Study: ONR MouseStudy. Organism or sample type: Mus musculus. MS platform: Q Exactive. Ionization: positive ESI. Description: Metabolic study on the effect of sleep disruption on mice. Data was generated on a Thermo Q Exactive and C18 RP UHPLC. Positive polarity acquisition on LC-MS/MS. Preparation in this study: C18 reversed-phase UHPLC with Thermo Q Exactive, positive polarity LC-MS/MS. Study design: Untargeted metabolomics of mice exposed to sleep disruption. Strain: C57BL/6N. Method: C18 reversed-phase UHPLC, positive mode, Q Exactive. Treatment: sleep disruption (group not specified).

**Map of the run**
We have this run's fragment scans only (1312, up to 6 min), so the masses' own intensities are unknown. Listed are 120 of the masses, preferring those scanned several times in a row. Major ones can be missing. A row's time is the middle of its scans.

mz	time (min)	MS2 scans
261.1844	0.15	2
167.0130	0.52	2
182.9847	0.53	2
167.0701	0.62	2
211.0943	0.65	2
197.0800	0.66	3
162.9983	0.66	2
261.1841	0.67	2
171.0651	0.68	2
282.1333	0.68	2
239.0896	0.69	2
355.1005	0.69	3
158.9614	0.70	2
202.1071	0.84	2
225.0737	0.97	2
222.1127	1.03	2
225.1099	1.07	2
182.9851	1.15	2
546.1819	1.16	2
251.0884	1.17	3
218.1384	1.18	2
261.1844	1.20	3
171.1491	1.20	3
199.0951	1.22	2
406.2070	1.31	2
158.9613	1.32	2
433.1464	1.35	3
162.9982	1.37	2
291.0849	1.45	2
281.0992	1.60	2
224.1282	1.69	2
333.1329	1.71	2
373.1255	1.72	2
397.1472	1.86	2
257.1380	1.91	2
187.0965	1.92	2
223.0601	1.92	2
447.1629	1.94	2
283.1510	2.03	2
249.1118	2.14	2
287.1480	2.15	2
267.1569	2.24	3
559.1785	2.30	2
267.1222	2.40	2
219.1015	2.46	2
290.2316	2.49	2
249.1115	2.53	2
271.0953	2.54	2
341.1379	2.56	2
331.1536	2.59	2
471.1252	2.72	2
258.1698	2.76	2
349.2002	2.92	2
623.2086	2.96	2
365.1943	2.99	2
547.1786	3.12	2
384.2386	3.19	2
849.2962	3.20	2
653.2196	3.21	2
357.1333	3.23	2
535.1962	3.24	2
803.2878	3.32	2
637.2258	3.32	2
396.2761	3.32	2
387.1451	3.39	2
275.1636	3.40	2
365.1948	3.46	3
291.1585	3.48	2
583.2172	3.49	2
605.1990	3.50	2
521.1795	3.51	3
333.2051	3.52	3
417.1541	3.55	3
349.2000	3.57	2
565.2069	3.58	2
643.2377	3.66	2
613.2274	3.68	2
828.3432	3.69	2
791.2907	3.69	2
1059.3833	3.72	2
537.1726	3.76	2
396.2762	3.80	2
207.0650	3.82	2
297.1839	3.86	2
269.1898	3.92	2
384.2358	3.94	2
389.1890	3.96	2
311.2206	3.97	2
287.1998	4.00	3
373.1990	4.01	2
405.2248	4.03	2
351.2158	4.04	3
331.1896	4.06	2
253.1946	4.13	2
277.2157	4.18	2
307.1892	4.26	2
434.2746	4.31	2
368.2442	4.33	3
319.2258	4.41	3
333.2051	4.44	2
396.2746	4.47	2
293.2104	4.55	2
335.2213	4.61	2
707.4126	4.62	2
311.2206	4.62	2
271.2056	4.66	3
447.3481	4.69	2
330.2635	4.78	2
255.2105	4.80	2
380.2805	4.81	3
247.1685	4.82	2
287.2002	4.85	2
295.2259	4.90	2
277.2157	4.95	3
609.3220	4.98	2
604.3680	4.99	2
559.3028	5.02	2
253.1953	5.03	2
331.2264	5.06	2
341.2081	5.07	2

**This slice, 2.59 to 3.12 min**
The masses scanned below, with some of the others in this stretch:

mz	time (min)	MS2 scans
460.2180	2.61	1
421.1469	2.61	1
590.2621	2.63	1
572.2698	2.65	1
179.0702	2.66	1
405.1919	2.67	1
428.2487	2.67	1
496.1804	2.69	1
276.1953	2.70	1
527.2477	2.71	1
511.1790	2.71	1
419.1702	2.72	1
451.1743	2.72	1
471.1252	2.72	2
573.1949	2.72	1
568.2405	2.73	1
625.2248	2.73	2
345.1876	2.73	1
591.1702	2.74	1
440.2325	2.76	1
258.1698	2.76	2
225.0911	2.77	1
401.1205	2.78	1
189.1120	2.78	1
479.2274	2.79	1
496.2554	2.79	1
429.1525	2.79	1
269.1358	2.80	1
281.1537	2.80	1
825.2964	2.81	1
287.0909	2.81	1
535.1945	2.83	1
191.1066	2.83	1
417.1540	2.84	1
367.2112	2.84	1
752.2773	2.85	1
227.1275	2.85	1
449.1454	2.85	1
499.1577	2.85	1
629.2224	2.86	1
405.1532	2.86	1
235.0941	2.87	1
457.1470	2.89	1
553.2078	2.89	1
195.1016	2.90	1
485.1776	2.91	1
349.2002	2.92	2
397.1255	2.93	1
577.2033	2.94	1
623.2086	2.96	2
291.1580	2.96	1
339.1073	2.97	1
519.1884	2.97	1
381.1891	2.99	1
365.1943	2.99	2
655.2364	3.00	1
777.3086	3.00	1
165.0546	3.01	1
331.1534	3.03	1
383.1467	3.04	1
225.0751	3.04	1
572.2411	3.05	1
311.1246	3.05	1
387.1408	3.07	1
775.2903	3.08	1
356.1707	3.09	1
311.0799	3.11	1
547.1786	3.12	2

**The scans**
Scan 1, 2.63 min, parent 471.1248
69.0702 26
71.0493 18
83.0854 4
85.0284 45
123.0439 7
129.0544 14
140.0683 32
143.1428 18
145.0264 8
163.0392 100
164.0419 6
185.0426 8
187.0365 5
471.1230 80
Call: By mass alone: 85.0284 C4H5O2+, 71.0493 C4H7O+, 69.0702 C5H9+. No confident formula. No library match.

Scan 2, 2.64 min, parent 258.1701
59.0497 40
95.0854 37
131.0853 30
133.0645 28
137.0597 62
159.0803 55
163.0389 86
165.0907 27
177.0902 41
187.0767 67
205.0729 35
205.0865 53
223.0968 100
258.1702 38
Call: Likely formula C13H20O4 ([M+NH4]+, ion C13H24NO4+). This scan alone may not settle the call. Estimated probability 0.71.
Peak formulas, by exact mass: 59.0497 C3H7O+ | 95.0854 C7H11+ | 131.0853 C10H11+ | 133.0645 C9H9O+ | 137.0597 C8H9O2+ | 159.0803 C11H11O+ | 165.0907 C10H13O2+ | 177.0902 C11H13O2+ | 258.1702 C13H24NO4+ (precursor)

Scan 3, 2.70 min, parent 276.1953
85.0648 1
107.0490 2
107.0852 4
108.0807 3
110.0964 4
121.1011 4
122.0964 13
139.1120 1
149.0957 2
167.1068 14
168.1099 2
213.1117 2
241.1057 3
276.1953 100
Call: Likely formula C17H25NO2 ([M+H]+, ion C17H26NO2+). Estimated probability 0.82.
Structure candidates for C17H25NO2 [M+H]+, most likely first: CC1=CC(CC(C)C2C=CCCN3CCCC23)OC1=O (23%) | CCC1C2CCCCN3C2CCC3C12OC(=O)C=C2C (3%) | something else (74%)
Peak formulas, by exact mass: 85.0648 C5H9O+ | 107.0490 C7H7O+ | 107.0852 C8H11+ | 108.0807 C7H10N+ | 110.0964 C7H12N+ | 121.1011 C9H13+ | 122.0964 C8H12N+ | 139.1120 C9H15O+ | 149.0957 C10H13O+ | 167.1068 C10H15O2+ | 276.1953 C17H26NO2+ (precursor)

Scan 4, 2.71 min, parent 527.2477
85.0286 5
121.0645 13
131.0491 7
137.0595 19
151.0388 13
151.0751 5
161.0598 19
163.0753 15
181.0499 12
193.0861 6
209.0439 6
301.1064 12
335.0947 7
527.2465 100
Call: By mass alone: 85.0286 C4H5O2+. No confident formula. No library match.

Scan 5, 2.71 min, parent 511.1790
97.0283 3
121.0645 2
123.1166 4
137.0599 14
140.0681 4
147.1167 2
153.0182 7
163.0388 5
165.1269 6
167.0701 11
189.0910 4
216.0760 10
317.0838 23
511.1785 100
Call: By mass alone: 147.1167 C11H15+, 123.1166 C9H15+. Candidate ion formulas, none certain: C22H32NaO12+ 0.17. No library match.

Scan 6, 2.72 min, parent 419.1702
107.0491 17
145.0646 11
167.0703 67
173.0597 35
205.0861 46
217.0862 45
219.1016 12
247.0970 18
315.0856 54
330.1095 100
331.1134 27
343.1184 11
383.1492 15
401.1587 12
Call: [M+H]+ of C22H26O8; probably syringaresinol, COc1cc(C2OCC3C(c4cc(OC)c(O)c(OC)c4)OCC23)cc(OC)c1O or a near isomer. Estimated probability 0.78.
Structure candidates for C22H26O8 [M+H]+, most likely first: syringaresinol, COc1cc(C2OCC3C(c4cc(OC)c(O)c(OC)c4)OCC23)cc(OC)c1O (35%) | something else (65%)
Peak formulas, by exact mass: 107.0491 C7H7O+ | 145.0646 C10H9O+ | 167.0703 C9H11O3+ | 173.0597 C11H9O2+ | 205.0861 C12H13O3+ | 217.0862 C13H13O3+ | 219.1016 C13H15O3+ | 247.0970 C14H15O4+ | 315.0856 C17H15O6+ | 330.1095 C18H18O6+• | 343.1184 C19H19O6+ loss of C3H8O2 | 383.1492 C22H23O6+ loss of 2 H2O | 401.1587 C22H25O7+ loss of H2O

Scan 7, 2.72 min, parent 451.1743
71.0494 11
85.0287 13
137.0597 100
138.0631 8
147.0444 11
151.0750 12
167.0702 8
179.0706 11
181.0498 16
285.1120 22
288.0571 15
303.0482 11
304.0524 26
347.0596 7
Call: Ion formula probably C26H27O7+. Estimated probability 0.57.
Peak formulas, by exact mass: 71.0494 C4H7O+ | 85.0287 C4H5O2+ | 137.0597 C8H9O2+ | 147.0444 C9H7O2+ | 151.0750 C9H11O2+ | 167.0702 C9H11O3+ | 179.0706 C10H11O3+ | 181.0498 C9H9O4+ | 285.1120 C17H17O4+

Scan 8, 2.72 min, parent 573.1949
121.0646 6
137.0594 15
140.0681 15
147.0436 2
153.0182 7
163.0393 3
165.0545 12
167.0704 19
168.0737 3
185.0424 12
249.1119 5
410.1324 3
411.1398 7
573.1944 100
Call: Tentatively Eucommin A, COc1cc(C2OCC3C(c4cc(OC)c(OC5OC(CO)C(O)C(O)C5O)c(OC)c4)OCC23)ccc1O or a related isomer (C27H34O12, [M+Na]+). Estimated probability 0.52.
Structure candidates for C27H34O12 [M+Na]+, most likely first: Eucommin A, COc1cc(C2OCC3C(c4cc(OC)c(OC5OC(CO)C(O)C(O)C5O)c(OC)c4)OCC23)ccc1O (6%) | Isoeucommin A, COc1cc(C2OCC3C(c4cc(OC)c(O)c(OC)c4)OCC23)ccc1OC1OC(CO)C(O)C(O)C1O (5%) | something else (89%)
Peak formulas, by exact mass: 121.0646 C8H9O+ | 137.0594 C8H9O2+ | 147.0436 C9H7O2+ | 153.0182 C7H5O4+ | 163.0393 C9H7O3+ | 165.0545 C9H9O3+ | 167.0704 C9H11O3+ | 185.0424 C6H10NaO5+ | 249.1119 C14H17O4+ | 410.1324 C21H23NaO7+• | 411.1398 C21H24NaO7+ | 573.1944 C27H34NaO12+ (precursor)

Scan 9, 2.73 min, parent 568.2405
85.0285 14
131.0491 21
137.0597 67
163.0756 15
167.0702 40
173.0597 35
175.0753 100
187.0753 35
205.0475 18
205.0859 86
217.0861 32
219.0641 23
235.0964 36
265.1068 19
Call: Comes out with scan 8, and together they fit one molecule, C27H34O12, as [M+Na]+ there and [M+NH4]+ here. From this scan alone: Tentatively Isoeucommin A, COc1cc(C2OCC3C(c4cc(OC)c(O)c(OC)c4)OCC23)ccc1OC1OC(CO)C(O)C(O)C1O or a related isomer (C27H34O12, [M+NH4]+). Estimated probability 0.52.
Structure candidates for C27H34O12 [M+NH4]+, most likely first: Isoeucommin A, COc1cc(C2OCC3C(c4cc(OC)c(O)c(OC)c4)OCC23)ccc1OC1OC(CO)C(O)C(O)C1O (26%) | Eucommin A, COc1cc(C2OCC3C(c4cc(OC)c(OC5OC(CO)C(O)C(O)C5O)c(OC)c4)OCC23)ccc1O (11%) | something else (63%)
Peak formulas, by exact mass: 85.0285 C4H5O2+ | 131.0491 C9H7O+ | 137.0597 C8H9O2+ | 163.0756 C10H11O2+ | 167.0702 C9H11O3+ | 173.0597 C11H9O2+ | 175.0753 C11H11O2+ | 187.0753 C12H11O2+ | 205.0859 C12H13O3+ | 217.0861 C13H13O3+ | 219.0641 C12H11O4+ | 235.0964 C13H15O4+ | 265.1068 C14H17O5+

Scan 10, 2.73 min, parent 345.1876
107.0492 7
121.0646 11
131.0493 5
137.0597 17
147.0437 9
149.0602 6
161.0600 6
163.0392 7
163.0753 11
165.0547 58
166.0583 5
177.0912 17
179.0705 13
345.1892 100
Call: Ion formula probably C15H30NaO7+. This ion alone may not settle the call. Estimated probability 0.64.
Peak formulas, by exact mass: 107.0492 C7H7O+ | 121.0646 C8H9O+ | 131.0493 C9H7O+ | 137.0597 C8H9O2+ | 147.0437 C9H7O2+ | 149.0602 C9H9O2+ | 161.0600 C10H9O2+ | 163.0753 C10H11O2+ | 165.0547 C9H9O3+ | 177.0912 C11H13O2+ | 179.0705 C10H11O3+ | 345.1892 C15H30NaO7+ (precursor)

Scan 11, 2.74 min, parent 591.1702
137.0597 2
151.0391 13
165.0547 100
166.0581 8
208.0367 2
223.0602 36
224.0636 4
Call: Ion formula probably C28H31O14+. Estimated probability 0.73.
Peak formulas, by exact mass: 151.0391 C8H7O3+ | 165.0547 C9H9O3+ | 223.0602 C11H11O5+

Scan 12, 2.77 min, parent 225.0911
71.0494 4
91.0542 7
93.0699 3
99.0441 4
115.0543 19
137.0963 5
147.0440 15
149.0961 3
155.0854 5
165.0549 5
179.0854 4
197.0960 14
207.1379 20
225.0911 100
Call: Likely formula C15H12O2 ([M+H]+, ion C15H13O2+). Estimated probability 0.73.
Structure candidates for C15H12O2 [M+H]+, most likely first: 3-phenyl-4H-chromen-7-ol, Oc1ccc2c(c1)OC=C(c1ccccc1)C2 (10%) | 2-phenyl-2H-chromen-7-ol, Oc1ccc2c(c1)OC(c1ccccc1)C=C2 (in silico) (4%) | something else (86%)
Peak formulas, by exact mass: 71.0494 C4H7O+ | 91.0542 C7H7+ | 93.0699 C7H9+ | 99.0441 C5H7O2+ | 115.0543 C9H7+ | 147.0440 C9H7O2+ loss of C6H6 | 155.0854 C12H11+ loss of C3H2O2 | 179.0854 C14H11+ loss of CH2O2 | 197.0960 C14H13O+ loss of CO | 225.0911 C15H13O2+ (precursor)

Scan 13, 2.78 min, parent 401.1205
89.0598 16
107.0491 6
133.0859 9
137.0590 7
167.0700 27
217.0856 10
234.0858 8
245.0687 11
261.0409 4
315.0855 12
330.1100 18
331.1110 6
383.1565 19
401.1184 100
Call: Ion formula probably C19H22NaO8+. Estimated probability 0.86.
Peak formulas, by exact mass: 89.0598 C4H9O2+ | 107.0491 C7H7O+ | 133.0859 C6H13O3+ | 137.0590 C8H9O2+ | 167.0700 C9H11O3+ | 217.0856 C13H13O3+ | 234.0858 C11H15NaO4+• | 330.1100 C18H18O6+• | 401.1184 C19H22NaO8+ (precursor)

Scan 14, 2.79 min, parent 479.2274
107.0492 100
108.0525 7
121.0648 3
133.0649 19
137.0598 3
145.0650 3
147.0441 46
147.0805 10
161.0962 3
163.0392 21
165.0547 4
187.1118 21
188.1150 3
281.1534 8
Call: Tentatively OCC1OC(OC(CCc2ccc(O)cc2)CC(O)CCc2ccc(O)cc2)C(O)C(O)C1O or a related isomer (C25H34O9, [M+H]+). Estimated probability 0.51.
Structure candidates for C25H34O9 [M+H]+, most likely first: OCC1OC(OC(CCc2ccc(O)cc2)CC(O)CCc2ccc(O)cc2)C(O)C(O)C1O (18%) | something else (82%)
Peak formulas, by exact mass: 107.0492 C7H7O+ | 133.0649 C9H9O+ | 147.0441 C9H7O2+ | 147.0805 C10H11O+ | 163.0392 C9H7O3+ | 187.1118 C13H15O+ | 281.1534 C19H21O2+

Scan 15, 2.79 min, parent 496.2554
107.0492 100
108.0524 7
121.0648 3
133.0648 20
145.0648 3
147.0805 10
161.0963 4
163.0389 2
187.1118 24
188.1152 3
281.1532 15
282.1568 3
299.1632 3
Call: Appears at about the same time as scan 14, and together they fit one molecule, C25H34O9, as [M+H]+ there and [M+NH4]+ here. Tentatively OCC1OC(OC(CCc2ccc(O)cc2)CC(O)CCc2ccc(O)cc2)C(O)C(O)C1O or a related isomer (C25H34O9, [M+NH4]+). Estimated probability 0.52.
Peak formulas, by exact mass: 107.0492 C7H7O+ | 133.0648 C9H9O+ | 147.0805 C10H11O+ | 161.0963 C11H13O+ | 187.1118 C13H15O+

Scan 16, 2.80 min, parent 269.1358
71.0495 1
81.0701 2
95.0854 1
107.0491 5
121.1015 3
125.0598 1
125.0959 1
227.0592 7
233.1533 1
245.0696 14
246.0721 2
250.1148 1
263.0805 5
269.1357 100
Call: Ion formula C12H22NaO5+; adduct and structure open. This ion alone may not settle the call.

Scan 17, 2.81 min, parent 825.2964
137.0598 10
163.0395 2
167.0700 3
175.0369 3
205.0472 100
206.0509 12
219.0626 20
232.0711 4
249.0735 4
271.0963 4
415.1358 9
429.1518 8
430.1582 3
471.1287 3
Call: Ion formula probably C40H50NaO17+. Estimated probability 0.51.
Peak formulas, by exact mass: 137.0598 C8H9O2+ | 205.0472 C9H10NaO4+ | 219.0626 C10H12NaO4+ | 271.0963 C16H15O4+ | 415.1358 C20H24NaO8+ | 429.1518 C21H26NaO8+

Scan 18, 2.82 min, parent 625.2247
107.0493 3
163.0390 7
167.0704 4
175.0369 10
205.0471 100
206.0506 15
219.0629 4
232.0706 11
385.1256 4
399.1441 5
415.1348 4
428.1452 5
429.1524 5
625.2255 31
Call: Ion formula probably C31H38NaO12+. Estimated probability 0.67.
Peak formulas, by exact mass: 163.0390 C9H7O3+ | 167.0704 C9H11O3+ | 175.0369 C8H8NaO3+ | 205.0471 C9H10NaO4+ | 219.0629 C10H12NaO4+ | 232.0706 C11H13NaO4+• | 385.1256 C19H22NaO7+ | 399.1441 C22H23O7+ | 625.2255 C31H38NaO12+ (precursor)

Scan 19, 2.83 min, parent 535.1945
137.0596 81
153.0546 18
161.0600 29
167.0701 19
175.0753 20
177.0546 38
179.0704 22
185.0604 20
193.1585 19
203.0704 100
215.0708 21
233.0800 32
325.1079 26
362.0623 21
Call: Ion formula probably C30H31O9+. Estimated probability 0.81.
Structure candidates for C30H30O9 [M+H]+, most likely first: COc1cc(C2Oc3c(OC)cc(C4Oc5c(OC)cc(C=CC=O)cc5C4CO)cc3C2CO)ccc1O (20%) | something else (80%)
Peak formulas, by exact mass: 137.0596 C8H9O2+ | 153.0546 C8H9O3+ | 161.0600 C10H9O2+ | 167.0701 C9H11O3+ | 175.0753 C11H11O2+ | 177.0546 C10H9O3+ | 179.0704 C10H11O3+ | 185.0604 C12H9O2+ | 193.1585 C13H21O+ | 203.0704 C12H11O3+ | 215.0708 C13H11O3+ | 233.0800 C13H13O4+ | 325.1079 C19H17O5+ | 362.0623 C17H14O9+•

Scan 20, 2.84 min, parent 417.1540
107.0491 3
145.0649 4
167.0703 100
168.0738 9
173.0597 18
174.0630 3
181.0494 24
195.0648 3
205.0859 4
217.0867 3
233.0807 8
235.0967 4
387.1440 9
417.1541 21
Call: [M+H-H2O]+ of C22H26O9; best candidate, uncertain: Ciwujiatone, COc1cc(C(=O)C2COC(c3cc(OC)c(O)c(OC)c3)C2CO)cc(OC)c1O. Estimated probability 0.58.
Structure candidates for C22H26O9 [M+H-H2O]+, most likely first: Ciwujiatone, COc1cc(C(=O)C2COC(c3cc(OC)c(O)c(OC)c3)C2CO)cc(OC)c1O (58%) | COc1cc(C2OCC3C2COC3(O)c2cc(OC)c(O)c(OC)c2)cc(OC)c1O (in silico) (3%) | something else (39%)
Peak formulas, by exact mass: 145.0649 C10H9O+ | 167.0703 C9H11O3+ | 173.0597 C11H9O2+ | 181.0494 C9H9O4+ | 205.0859 C12H13O3+ | 233.0807 C13H13O4+ | 387.1440 C21H23O7+ loss of CH2O | 417.1541 C22H25O8+ (precursor)

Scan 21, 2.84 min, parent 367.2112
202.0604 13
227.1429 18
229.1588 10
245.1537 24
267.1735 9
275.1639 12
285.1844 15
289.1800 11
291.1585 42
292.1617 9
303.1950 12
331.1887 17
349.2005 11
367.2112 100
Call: Likely formula C20H30O6 ([M+H]+, ion C20H31O6+). Estimated probability 0.89.
Peak formulas, by exact mass: 229.1588 C16H21O+ | 245.1537 C16H21O2+ | 267.1735 C19H23O+ | 275.1639 C17H23O3+ loss of C3H8O3 | 285.1844 C19H25O2+ | 289.1800 C18H25O3+ loss of C2H6O3 | 291.1585 C17H23O4+ loss of C3H8O2 | 303.1950 C19H27O3+ loss of CH2O2 + H2O | 331.1887 C20H27O4+ loss of 2 H2O | 349.2005 C20H29O5+ loss of H2O | 367.2112 C20H31O6+ (precursor)

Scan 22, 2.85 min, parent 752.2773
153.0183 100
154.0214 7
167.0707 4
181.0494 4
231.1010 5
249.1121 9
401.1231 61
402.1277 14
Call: Ion formula probably C35H46NO17+. Estimated probability 0.72.
Peak formulas, by exact mass: 153.0183 C7H5O4+ | 181.0494 C9H9O4+ | 231.1010 C14H15O3+ | 249.1121 C14H17O4+ | 401.1231 C21H21O8+

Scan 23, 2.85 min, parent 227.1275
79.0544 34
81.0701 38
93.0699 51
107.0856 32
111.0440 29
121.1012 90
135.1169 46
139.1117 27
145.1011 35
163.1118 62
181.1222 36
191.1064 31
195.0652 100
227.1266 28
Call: Ion formula C12H19O4+; adduct and structure open. May be an in-source fragment. Estimated probability 1.00.
Peak formulas, by exact mass: 79.0544 C6H7+ | 81.0701 C6H9+ | 93.0699 C7H9+ | 107.0856 C8H11+ | 111.0440 C6H7O2+ | 121.1012 C9H13+ | 135.1169 C10H15+ loss of C2H4O4 | 139.1117 C9H15O+ loss of C3H4O3 | 145.1011 C11H13+ | 163.1118 C11H15O+ loss of CH2O2 + H2O | 181.1222 C11H17O2+ loss of CH2O2 | 191.1064 C12H15O2+ loss of 2 H2O | 227.1266 C12H19O4+ (precursor)

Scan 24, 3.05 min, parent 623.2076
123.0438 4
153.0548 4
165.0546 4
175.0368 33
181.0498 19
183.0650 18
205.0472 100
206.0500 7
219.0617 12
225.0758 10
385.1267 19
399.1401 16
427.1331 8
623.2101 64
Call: Ion formula probably C31H36NaO12+. Estimated probability 0.51.
Peak formulas, by exact mass: 123.0438 C7H7O2+ | 153.0548 C8H9O3+ | 165.0546 C9H9O3+ | 175.0368 C8H8NaO3+ | 181.0498 C9H9O4+ | 183.0650 C9H11O4+ | 205.0472 C9H10NaO4+ | 219.0617 C10H12NaO4+ | 225.0758 C11H13O5+ | 399.1401 C20H24NaO7+ | 623.2101 C31H36NaO12+ (precursor)

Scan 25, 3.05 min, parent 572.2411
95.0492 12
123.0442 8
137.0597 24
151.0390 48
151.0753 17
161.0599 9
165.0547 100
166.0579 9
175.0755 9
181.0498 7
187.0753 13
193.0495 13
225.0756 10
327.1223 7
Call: By mass alone: 123.0442 C7H7O2+, 95.0492 C6H7O+. Candidate ion formulas, none certain: C37H34NO5+ 0.10. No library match.

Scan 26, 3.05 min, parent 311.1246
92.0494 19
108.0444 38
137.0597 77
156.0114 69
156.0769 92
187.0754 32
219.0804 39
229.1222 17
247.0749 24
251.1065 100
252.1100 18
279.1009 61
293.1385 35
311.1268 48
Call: Ion formula probably C17H20NaO4+. This ion alone may not settle the call. Estimated probability 0.84.
Peak formulas, by exact mass: 137.0597 C8H9O2+ | 187.0754 C12H11O2+ | 219.0804 C16H11O+ | 229.1222 C15H17O2+ loss of C2H3NaO2 | 251.1065 C17H15O2+ | 311.1268 C17H20NaO4+ (precursor)

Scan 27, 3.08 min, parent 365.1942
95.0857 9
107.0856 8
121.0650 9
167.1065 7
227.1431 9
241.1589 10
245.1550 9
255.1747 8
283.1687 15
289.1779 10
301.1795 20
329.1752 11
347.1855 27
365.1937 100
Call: Ion formula probably C20H29O6+. Estimated probability 0.80.
Peak formulas, by exact mass: 95.0857 C7H11+ | 107.0856 C8H11+ | 121.0650 C8H9O+ | 167.1065 C10H15O2+ | 227.1431 C16H19O+ | 241.1589 C17H21O+ | 255.1747 C18H23O+ | 283.1687 C19H23O2+ | 301.1795 C19H25O3+ loss of CH2O2 + H2O | 329.1752 C20H25O4+ loss of 2 H2O | 347.1855 C20H27O5+ loss of H2O | 365.1937 C20H29O6+ (precursor)

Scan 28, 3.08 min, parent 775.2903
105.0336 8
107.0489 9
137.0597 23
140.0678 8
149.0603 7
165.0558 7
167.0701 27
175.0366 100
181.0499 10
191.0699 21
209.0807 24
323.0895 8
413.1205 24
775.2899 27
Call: Likely formula C40H48O14 ([M+Na]+, ion C40H48NaO14+). Estimated probability 0.78.
Structure candidates for C40H48O14 [M+Na]+, most likely first: COc1cc(C(O)C(CO)Oc2ccc(C(O)C(CO)Oc3ccc(C4Oc5c(OC)cc(CCCO)cc5C4CO)cc3OC)cc2OC)ccc1O (in silico) (16%) | something else (84%)
Peak formulas, by exact mass: 105.0336 C7H5O+ | 107.0489 C7H7O+ | 137.0597 C8H9O2+ | 149.0603 C9H9O2+ | 167.0701 C9H11O3+ | 175.0366 C8H8NaO3+ | 181.0499 C9H9O4+ | 191.0699 C11H11O3+ | 209.0807 C11H13O4+ | 323.0895 C17H16NaO5+ | 413.1205 C20H22NaO8+ | 775.2899 C40H48NaO14+ (precursor)

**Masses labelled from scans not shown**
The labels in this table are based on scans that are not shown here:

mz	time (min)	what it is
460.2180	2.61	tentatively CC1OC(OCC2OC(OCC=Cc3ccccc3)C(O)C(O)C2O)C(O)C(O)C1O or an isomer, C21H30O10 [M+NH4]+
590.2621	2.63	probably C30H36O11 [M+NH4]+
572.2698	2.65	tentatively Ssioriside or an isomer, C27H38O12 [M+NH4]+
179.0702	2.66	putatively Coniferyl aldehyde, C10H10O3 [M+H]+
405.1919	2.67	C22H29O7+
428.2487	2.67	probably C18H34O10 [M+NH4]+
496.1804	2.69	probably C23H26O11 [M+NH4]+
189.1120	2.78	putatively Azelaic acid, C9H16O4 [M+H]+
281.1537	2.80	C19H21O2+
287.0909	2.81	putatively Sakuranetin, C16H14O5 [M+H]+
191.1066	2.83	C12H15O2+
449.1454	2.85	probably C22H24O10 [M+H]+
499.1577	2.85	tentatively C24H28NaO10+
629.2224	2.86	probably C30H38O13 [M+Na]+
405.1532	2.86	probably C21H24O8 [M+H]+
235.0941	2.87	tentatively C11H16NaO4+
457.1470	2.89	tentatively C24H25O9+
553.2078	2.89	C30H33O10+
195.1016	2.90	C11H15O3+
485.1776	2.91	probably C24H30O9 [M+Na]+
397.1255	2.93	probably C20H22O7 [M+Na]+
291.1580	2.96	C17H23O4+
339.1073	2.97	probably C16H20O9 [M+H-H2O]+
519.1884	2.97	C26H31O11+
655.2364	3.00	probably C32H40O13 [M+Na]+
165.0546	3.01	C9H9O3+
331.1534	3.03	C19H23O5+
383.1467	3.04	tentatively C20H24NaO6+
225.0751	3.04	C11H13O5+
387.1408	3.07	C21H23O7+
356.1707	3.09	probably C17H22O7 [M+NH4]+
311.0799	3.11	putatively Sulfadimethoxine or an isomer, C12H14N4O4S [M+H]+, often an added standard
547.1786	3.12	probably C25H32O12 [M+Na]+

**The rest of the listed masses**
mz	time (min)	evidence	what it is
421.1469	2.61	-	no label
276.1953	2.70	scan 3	probably C17H25NO2 [M+H]+
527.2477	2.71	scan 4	no label
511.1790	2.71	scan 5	no label
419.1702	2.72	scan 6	likely syringaresinol or an isomer, C22H26O8 [M+H]+
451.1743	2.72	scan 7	tentatively C26H27O7+
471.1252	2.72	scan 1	no label
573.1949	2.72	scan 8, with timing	tentatively Eucommin A or an isomer, C27H34O12 [M+Na]+, though it may just be [M+Na]+ of the molecule that gives 568.2405 (tentatively Isoeucommin A or an isomer)
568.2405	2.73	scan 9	tentatively Isoeucommin A or an isomer, C27H34O12 [M+NH4]+
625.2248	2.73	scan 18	tentatively C31H38NaO12+
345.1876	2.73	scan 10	tentatively C15H30NaO7+
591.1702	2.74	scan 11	tentatively C28H31O14+
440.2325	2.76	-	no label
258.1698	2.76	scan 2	probably C13H20O4 [M+NH4]+
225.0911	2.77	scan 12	probably C15H12O2 [M+H]+
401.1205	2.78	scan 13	tentatively C19H22NaO8+
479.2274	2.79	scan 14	tentatively OCC1OC(OC(CCc2ccc(O)cc2)CC(O)CCc2ccc(O)cc2)C(O)C(O)C1O or an isomer, C25H34O9 [M+H]+
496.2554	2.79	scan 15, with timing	probably [M+NH4]+ of the molecule that gives 479.2274 (C25H34O9)
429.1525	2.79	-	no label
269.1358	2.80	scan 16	probably C12H22NaO5+
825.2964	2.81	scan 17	tentatively C40H50NaO17+
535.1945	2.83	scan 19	tentatively C30H31O9+
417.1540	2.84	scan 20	tentatively Ciwujiatone, C22H26O9 [M+H-H2O]+
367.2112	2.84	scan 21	probably C20H30O6 [M+H]+
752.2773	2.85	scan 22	tentatively C35H46NO17+
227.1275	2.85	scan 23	C12H19O4+
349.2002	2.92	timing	probably [M+H-H2O]+ of the molecule that gives 367.2112 (C20H30O6)
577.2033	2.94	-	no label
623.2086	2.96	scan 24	tentatively C31H36NaO12+
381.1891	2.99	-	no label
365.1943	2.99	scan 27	tentatively C20H29O6+
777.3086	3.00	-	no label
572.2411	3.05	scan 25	no label
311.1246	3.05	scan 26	tentatively C17H20NaO4+
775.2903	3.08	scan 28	probably C40H48O14 [M+Na]+

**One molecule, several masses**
- At 2.79 min, 2 masses probably come from one molecule, tentatively OCC1OC(OC(CCc2ccc(O)cc2)CC(O)CCc2ccc(O)cc2)C(O)C(O)C1O or an isomer (C25H34O9): 479.2274 [M+H]+ and 496.2554 [M+NH4]+.
- At 2.84 min, 2 masses probably come from one molecule, C20H30O6: 367.2112 [M+H]+ and 349.2002 [M+H-H2O]+.